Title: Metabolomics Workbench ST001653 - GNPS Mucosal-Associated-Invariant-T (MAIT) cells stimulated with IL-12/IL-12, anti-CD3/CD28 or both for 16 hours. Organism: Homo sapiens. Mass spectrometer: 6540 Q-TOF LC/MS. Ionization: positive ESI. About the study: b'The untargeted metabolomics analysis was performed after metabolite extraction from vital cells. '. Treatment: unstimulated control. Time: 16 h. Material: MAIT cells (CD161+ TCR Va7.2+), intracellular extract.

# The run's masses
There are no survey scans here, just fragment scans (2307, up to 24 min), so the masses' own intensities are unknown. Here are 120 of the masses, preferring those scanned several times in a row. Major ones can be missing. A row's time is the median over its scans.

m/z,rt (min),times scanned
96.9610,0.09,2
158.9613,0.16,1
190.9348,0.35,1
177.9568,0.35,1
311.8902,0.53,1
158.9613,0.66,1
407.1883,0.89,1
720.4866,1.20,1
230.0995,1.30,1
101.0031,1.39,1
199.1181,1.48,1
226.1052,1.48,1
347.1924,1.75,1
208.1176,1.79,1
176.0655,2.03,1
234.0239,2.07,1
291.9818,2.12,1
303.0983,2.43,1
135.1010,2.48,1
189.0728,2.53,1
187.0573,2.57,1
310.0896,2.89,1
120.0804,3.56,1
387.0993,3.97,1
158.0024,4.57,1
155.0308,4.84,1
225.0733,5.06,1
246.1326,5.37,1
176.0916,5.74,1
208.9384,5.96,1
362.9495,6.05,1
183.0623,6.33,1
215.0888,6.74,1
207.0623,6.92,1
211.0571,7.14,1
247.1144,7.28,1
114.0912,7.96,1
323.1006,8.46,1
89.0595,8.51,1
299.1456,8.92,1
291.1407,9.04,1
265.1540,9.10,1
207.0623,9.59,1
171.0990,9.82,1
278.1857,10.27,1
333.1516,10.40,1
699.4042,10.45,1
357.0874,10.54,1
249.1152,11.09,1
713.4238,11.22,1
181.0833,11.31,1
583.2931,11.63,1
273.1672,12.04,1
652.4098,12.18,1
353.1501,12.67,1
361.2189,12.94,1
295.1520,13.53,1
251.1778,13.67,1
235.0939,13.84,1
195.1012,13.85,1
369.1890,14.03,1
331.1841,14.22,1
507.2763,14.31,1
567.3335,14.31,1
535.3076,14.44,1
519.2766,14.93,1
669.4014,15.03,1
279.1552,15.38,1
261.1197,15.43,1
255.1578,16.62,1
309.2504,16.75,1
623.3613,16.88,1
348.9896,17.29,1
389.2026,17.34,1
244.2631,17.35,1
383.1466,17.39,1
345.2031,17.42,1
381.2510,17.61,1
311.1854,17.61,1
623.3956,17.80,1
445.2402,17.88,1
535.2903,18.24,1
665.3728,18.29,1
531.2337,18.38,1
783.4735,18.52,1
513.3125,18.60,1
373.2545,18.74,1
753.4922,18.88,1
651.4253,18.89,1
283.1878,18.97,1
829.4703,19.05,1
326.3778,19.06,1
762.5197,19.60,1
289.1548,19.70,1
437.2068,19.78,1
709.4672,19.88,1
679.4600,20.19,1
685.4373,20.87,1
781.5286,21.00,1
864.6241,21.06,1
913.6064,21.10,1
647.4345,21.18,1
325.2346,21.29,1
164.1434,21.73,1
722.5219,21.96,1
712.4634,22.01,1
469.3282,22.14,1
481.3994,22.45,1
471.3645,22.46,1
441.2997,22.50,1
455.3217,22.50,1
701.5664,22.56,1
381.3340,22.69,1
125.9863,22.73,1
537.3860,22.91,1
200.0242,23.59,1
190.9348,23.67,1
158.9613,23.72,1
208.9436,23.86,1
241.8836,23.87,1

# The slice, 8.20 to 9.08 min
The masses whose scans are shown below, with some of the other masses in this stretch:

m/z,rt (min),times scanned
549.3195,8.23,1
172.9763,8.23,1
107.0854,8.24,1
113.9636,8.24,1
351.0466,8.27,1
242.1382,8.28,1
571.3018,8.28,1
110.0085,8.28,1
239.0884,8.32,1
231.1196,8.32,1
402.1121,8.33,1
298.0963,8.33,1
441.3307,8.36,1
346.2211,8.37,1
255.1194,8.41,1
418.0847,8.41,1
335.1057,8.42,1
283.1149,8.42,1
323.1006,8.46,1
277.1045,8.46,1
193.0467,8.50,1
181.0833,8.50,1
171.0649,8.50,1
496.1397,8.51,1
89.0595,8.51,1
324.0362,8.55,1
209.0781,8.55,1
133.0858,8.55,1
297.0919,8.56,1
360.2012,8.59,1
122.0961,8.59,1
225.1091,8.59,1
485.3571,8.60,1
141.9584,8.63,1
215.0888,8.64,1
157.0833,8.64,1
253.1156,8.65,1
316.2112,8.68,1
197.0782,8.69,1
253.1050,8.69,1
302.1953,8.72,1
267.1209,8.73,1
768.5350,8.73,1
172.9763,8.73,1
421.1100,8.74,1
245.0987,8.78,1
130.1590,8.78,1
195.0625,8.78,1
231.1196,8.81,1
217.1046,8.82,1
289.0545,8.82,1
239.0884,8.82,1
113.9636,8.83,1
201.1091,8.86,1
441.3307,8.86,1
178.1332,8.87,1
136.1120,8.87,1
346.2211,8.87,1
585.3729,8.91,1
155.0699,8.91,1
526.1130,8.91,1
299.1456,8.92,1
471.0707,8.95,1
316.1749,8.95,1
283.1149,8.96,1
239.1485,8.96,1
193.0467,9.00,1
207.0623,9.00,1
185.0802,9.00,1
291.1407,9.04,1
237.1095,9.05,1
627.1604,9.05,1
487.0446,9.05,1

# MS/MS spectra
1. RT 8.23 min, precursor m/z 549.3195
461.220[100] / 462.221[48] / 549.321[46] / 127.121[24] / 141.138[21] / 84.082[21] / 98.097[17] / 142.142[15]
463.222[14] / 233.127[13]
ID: By mass alone: 141.138 C8H17N2+, 98.097 C6H12N+. No confident formula. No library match.

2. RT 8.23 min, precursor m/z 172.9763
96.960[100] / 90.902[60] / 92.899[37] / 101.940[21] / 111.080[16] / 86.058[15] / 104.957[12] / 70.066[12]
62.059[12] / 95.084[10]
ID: Likely inorganic or metal-containing ion. This scan alone may not settle the call. (p = 0.78)

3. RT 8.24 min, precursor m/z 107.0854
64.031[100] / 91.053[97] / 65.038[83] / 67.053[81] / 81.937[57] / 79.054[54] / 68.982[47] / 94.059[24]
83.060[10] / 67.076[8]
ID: The ion is C8H11+. (p = 0.99).
Fragment ions:
64.031 C5H4+•
65.038 C5H5+ (loss of C3H6)
67.053 C5H7+ (loss of C3H4)
79.054 C6H7+ (loss of C2H4)

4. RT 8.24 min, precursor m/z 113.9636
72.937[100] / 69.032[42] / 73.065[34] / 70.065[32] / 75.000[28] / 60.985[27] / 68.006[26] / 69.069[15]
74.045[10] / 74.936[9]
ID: Likely inorganic or metal-containing ion. This scan alone may not settle the call. (p = 0.78)

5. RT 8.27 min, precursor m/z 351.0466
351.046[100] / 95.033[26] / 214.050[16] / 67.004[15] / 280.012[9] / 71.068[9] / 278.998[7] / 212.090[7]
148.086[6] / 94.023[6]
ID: By mass alone: 148.086 C8H10N3+. No confident formula. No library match.

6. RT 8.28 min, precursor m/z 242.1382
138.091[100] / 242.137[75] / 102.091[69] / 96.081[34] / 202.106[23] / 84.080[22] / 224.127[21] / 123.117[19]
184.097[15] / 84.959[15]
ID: Likely formula C12H19NO4 ([M+H]+, ion C12H20NO4+). (p = 0.84).
Fragment ions:
84.080 C5H10N+
96.081 C6H10N+
102.091 C5H12NO+
123.117 C9H15+
138.091 C8H12NO+
184.097 C9H14NO3+ (loss of C3H6O)
202.106 C9H16NO4+ (loss of C3H4)
224.127 C12H18NO3+ (loss of H2O)
242.137 C12H20NO4+ precursor

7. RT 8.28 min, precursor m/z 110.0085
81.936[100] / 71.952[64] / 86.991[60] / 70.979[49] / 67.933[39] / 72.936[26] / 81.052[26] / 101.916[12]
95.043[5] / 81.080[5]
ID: Likely inorganic or metal-containing ion. (p = 0.65)

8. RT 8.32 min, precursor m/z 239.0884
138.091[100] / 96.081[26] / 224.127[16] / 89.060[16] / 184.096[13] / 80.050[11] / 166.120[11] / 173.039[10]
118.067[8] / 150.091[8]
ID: By mass alone: 89.060 C4H9O2+. Formula candidates: C8H19N2O2S2+, score 0.11. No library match.

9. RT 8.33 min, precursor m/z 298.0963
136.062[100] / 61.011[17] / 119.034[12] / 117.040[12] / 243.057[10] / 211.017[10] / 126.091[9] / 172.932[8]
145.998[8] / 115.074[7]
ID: [M+H]+ of C11H15N5O3S; best candidate, uncertain: 5'-methylthioadenosine, CSCC1OC(n2cnc3c(N)ncnc32)C(O)C1O. (p = 0.57).
Fragment ions:
61.011 C2H5S+
115.074 C6H11O2+
119.034 C5H3N4+
126.091 C7H12NO+
136.062 C5H6N5+
211.017 C8H7N2O3S+ (loss of C3H9N3)
243.057 C11H9N5S+•
Chance of each structure for C11H15N5O3S [M+H]+:
5'-methylthioadenosine, CSCC1OC(n2cnc3c(N)ncnc32)C(O)C1O 57%
CSC1C(O)C(CO)OC1n1cnc2c(N)ncnc21 5%
not listed 38%

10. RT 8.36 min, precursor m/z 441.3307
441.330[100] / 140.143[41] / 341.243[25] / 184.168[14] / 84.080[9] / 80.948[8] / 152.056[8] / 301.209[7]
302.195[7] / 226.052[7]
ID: By mass alone: 140.143 C9H18N+, 84.080 C5H10N+. No confident formula. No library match.

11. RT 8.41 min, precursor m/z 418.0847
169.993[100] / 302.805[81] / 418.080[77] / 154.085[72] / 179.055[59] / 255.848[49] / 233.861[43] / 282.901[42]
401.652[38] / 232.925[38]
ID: Likely inorganic or metal-containing ion. (p = 0.65)

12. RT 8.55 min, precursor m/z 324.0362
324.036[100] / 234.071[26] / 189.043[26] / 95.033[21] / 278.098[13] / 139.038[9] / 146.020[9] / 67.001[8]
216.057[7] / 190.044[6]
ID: No confident formula. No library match.

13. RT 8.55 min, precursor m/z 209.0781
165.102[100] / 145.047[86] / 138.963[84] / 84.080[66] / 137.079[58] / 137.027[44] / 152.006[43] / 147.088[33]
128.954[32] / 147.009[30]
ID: No confident formula. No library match.

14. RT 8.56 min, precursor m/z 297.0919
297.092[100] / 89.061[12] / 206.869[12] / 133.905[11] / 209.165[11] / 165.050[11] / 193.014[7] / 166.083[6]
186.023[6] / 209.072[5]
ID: Neutral losses: C5H8O4 to 165.050. No confident formula. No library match.

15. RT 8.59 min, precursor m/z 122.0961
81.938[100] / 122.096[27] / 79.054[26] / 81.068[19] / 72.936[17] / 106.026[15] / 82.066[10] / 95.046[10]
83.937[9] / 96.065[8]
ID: Tentative composition C8H12N+. This scan alone may not settle the call. Some main peaks are unassigned, so the spectrum may be mixed.

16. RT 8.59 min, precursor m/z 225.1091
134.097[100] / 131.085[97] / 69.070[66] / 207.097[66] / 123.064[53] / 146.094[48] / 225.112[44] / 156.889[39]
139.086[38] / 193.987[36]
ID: Neutral losses: H2O to 207.097. By mass alone: 69.070 C5H9+. No confident formula. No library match.

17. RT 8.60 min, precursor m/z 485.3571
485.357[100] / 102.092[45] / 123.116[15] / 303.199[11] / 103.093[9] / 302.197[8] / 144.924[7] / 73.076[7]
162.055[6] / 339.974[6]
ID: Tentative composition C26H49N2O6+. (p = 0.81).
Fragment ions:
73.076 C3H9N2+
102.092 C5H12NO+
123.116 C9H15+
162.055 C9H8NO2+
302.197 C15H28NO5+
485.357 C26H49N2O6+ precursor
Chance of each structure for C26H48N2O6 [M+H]+:
CC(O)N1C(C)(C)CC(OC(=O)CCC(=O)OC2CC(C)(C)N(C(C)O)C(C)(C)C2)CC1(C)C 18%
CC1(C)CC(OC(=O)CCC(=O)OC2CC(C)(C)N(CCO)C(C)(C)C2)CC(C)(C)N1CCO 16%
CCON1C(C)(C)CC(OC(=O)CCC(=O)OC2CC(C)(C)N(OCC)C(C)(C)C2)CC1(C)C 11%
CC(O)N1C(C)(C)CC(C(CC(=O)O)(C(=O)O)C2CC(C)(C)N(C(C)O)C(C)(C)C2)CC1(C)C 4%
not listed 51%

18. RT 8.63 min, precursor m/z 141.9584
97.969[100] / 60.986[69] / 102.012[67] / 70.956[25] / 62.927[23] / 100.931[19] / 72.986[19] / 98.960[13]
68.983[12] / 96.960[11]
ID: Likely inorganic or metal-containing ion. (p = 0.80)

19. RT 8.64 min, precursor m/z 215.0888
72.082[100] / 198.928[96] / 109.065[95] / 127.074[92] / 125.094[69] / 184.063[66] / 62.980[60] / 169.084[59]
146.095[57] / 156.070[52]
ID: Neutral losses: CH2O2 to 169.084. No confident formula. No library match.

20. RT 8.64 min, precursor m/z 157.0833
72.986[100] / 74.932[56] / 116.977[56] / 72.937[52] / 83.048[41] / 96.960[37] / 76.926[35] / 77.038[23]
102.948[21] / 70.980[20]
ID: Likely inorganic or metal-containing ion. This scan alone may not settle the call. (p = 0.78)

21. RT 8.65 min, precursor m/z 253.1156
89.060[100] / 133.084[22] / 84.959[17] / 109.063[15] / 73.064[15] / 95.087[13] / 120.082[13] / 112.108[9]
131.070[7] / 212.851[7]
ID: By mass alone: 131.070 C6H11O3+, 89.060 C4H9O2+. No confident formula. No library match.

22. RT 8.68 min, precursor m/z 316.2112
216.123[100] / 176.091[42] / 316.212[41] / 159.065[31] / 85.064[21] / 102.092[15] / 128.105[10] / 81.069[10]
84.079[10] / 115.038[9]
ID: [M+H]+ of C16H29NO5; best candidate, uncertain: COC(=O)CCC(=O)OCCN1C(C)(C)CC(O)CC1(C)C. (p = 0.63).
Fragment ions:
81.069 C6H9+
85.064 C5H9O+
102.092 C5H12NO+
115.038 C5H7O3+
159.065 C7H11O4+
176.091 C7H14NO4+
216.123 C10H18NO4+
316.212 C16H30NO5+ precursor
Chance of each structure for C16H29NO5 [M+H]+:
COC(=O)CCC(=O)OCCN1C(C)(C)CC(O)CC1(C)C 63%
C=C(CC(=O)OC)OOCCN1C(C)(C)CC(O)CC1(C)C 6%
COC(=O)CCC(=O)OCCN1C(C)(C)CCC(O)C1(C)C 3%
not listed 28%

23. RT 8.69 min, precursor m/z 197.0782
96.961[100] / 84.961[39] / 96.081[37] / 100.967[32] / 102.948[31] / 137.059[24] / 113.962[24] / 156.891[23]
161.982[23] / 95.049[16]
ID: No confident formula. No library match.

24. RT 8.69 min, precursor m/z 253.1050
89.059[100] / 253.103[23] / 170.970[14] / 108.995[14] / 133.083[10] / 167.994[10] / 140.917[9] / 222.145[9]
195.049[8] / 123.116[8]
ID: By mass alone: 123.116 C9H15+, 89.059 C4H9O2+. No confident formula. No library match.

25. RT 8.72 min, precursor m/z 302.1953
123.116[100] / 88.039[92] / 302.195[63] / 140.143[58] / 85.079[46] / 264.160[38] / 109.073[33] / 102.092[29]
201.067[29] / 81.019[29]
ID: Tentative composition C15H28NO5+.

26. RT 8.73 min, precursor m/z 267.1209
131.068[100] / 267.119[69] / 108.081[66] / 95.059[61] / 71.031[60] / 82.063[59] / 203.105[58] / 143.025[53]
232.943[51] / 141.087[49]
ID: Neutral losses: CH2O2 + H2O to 203.105. By mass alone: 108.081 C7H10N+. No confident formula. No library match.

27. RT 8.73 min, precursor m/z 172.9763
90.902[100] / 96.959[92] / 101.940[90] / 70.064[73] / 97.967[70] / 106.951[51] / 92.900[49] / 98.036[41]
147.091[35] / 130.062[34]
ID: Likely inorganic or metal-containing ion. (p = 0.65)

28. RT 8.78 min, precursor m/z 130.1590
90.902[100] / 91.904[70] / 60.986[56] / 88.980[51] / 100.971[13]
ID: The ion is C8H20N+. Some main peaks are unassigned, so the spectrum may be mixed.

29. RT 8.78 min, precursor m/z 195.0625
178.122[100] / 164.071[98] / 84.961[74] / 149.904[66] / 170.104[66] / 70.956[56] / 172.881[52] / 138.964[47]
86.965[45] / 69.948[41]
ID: No confident formula. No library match.

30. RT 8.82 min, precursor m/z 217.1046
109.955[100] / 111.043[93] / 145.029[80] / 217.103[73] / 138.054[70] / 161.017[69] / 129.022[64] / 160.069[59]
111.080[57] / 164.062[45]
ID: No confident formula. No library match.

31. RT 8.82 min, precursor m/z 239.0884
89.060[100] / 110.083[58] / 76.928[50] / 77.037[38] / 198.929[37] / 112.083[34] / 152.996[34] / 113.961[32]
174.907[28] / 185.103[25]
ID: By mass alone: 89.060 C4H9O2+. No confident formula. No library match.

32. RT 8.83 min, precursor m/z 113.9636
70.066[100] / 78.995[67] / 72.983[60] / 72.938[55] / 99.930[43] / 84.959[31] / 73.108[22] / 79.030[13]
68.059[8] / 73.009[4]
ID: Likely inorganic or metal-containing ion. This scan alone may not settle the call. (p = 0.71)

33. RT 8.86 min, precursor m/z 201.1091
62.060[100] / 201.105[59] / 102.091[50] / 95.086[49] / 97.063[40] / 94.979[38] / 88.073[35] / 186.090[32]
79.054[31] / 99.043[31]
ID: By mass alone: 62.060 C2H8NO+. No confident formula. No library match.

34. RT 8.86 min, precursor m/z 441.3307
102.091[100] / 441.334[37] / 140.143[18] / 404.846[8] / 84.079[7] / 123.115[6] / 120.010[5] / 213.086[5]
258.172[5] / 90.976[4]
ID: Likely formula C24H44N2O5 ([M+H]+, ion C24H45N2O5+). (p = 0.87).
Fragment ions:
102.091 C5H12NO+
140.143 C9H18N+
213.086 C9H13N2O4+
441.334 C24H45N2O5+ precursor
Chance of each structure for C24H44N2O5 [M+H]+:
CC1(C)CC(OC(=O)CCC(=O)OC2CC(C)(C)N(CCO)C(C)(C)C2)CC(C)(C)N1 (in silico) 16%
not listed 84%

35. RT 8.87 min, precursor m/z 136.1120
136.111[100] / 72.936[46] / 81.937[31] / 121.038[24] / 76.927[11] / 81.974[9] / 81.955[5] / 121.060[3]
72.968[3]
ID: Tentative composition C9H14N+.

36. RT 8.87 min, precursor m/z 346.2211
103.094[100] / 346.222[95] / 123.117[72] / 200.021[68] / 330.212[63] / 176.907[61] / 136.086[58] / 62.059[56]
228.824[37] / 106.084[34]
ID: Tentative composition C17H32NO6+. The call may need more than this one scan. Some main peaks are unassigned, so the spectrum may be mixed.

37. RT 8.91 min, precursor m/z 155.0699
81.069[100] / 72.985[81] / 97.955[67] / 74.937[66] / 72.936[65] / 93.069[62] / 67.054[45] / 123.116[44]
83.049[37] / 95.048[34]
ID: The ion is C8H11O3+. Some main peaks are unassigned, so the spectrum may be mixed.

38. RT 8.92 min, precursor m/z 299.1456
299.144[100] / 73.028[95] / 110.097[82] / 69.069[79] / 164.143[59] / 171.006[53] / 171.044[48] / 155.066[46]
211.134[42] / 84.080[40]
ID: By mass alone: 164.143 C11H18N+, 84.080 C5H10N+, 73.028 C3H5O2+, 69.069 C5H9+. No confident formula. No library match.

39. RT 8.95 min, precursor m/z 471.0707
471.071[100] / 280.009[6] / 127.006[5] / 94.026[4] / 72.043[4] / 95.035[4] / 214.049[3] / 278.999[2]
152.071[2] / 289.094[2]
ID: By mass alone: 152.071 C8H10NO2+, 95.035 C3H3N4+. No confident formula. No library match.

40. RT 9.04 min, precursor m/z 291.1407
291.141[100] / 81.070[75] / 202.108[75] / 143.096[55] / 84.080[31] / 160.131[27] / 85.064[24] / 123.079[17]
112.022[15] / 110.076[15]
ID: By mass alone: 81.070 C6H9+. No confident formula. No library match.

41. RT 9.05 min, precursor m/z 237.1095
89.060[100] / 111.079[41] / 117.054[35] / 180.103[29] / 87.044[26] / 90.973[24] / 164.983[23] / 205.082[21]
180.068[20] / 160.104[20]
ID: Tentative composition C11H18NaO4+.

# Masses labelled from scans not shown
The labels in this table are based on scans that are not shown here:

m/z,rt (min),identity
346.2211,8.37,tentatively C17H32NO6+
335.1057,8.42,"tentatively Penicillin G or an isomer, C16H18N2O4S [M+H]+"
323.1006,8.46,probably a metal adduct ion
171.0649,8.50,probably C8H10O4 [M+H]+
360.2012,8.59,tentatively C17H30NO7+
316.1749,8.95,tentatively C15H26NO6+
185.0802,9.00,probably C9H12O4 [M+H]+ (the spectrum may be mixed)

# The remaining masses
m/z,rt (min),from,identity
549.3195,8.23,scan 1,unassigned
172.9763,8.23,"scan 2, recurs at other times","probably an inorganic or metal-containing ion (perhaps background, or a peak's tail)"
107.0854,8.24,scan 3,C8H11+
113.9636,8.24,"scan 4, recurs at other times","probably an inorganic or metal-containing ion (perhaps background, or a peak's tail)"
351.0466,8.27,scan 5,unassigned
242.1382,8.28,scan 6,probably C12H19NO4 [M+H]+
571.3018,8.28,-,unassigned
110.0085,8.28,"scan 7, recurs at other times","probably an inorganic or metal-containing ion (perhaps background, or a peak's tail)"
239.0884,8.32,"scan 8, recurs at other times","unassigned (perhaps background, or a peak's tail)"
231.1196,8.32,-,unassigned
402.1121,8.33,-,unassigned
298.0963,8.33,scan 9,"tentatively 5'-methylthioadenosine, C11H15N5O3S [M+H]+"
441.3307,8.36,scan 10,unassigned
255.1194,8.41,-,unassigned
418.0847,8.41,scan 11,probably an inorganic or metal-containing ion
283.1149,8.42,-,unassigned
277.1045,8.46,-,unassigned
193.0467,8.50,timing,probably [M+Na]+ of the molecule that gives 171.0649 (C8H10O4)
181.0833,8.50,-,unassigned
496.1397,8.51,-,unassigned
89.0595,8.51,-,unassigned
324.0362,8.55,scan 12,unassigned
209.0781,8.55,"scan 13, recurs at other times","unassigned (perhaps background, or a peak's tail)"
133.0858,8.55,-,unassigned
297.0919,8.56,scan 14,unassigned
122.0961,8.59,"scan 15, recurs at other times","tentatively C8H12N+ (the spectrum may be mixed) (perhaps background, or a peak's tail)"
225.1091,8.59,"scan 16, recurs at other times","unassigned (perhaps background, or a peak's tail)"
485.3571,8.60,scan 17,tentatively C26H49N2O6+
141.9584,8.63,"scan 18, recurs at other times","probably an inorganic or metal-containing ion (perhaps background, or a peak's tail)"
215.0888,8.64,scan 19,unassigned
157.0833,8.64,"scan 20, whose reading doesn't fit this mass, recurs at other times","unassigned (perhaps background, or a peak's tail)"
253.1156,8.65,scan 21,unassigned
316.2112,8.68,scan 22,"tentatively COC(=O)CCC(=O)OCCN1C(C)(C)CC(O)CC1(C)C, C16H29NO5 [M+H]+, usually a lab contaminant"
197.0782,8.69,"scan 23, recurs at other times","unassigned (perhaps background, or a peak's tail)"
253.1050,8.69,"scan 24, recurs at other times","unassigned (perhaps background, or a peak's tail)"
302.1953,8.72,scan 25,tentatively C15H28NO5+
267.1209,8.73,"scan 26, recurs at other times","unassigned (perhaps background, or a peak's tail)"
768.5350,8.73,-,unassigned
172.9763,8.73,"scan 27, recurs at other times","probably an inorganic or metal-containing ion (perhaps background, or a peak's tail)"
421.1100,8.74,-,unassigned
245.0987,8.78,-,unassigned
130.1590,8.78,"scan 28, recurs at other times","probably C8H20N+ (the spectrum may be mixed) (perhaps background, or a peak's tail)"
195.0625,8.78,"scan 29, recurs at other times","unassigned (perhaps background, or a peak's tail)"
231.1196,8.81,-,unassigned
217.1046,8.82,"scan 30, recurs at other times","unassigned (perhaps background, or a peak's tail)"
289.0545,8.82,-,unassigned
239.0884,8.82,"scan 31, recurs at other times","unassigned (perhaps background, or a peak's tail)"
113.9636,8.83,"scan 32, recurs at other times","probably an inorganic or metal-containing ion (perhaps background, or a peak's tail)"
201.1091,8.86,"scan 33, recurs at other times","unassigned (perhaps background, or a peak's tail)"
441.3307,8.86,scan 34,probably C24H44N2O5 [M+H]+
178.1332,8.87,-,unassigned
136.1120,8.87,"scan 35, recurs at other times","tentatively C9H14N+ (perhaps background, or a peak's tail)"
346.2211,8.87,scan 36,tentatively C17H32NO6+ (the spectrum may be mixed)
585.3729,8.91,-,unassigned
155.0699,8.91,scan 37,probably C8H11O3+ (the spectrum may be mixed)
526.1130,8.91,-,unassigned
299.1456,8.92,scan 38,unassigned
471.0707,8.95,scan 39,unassigned
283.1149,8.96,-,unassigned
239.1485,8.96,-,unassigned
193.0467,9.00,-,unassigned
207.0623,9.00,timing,probably [M+Na]+ of the molecule that gives 185.0802 (C9H12O4)
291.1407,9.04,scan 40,unassigned
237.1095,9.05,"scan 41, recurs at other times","tentatively C11H18NaO4+ (perhaps background, or a peak's tail)"
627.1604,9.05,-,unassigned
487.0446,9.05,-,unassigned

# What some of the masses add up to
- At 8.50 min, 2 masses probably come from one molecule, C8H10O4: 171.0649 [M+H]+ and 193.0467 [M+Na]+.
- At 9.00 min, 2 masses probably come from one molecule, C9H12O4: 185.0802 [M+H]+ and 207.0623 [M+Na]+.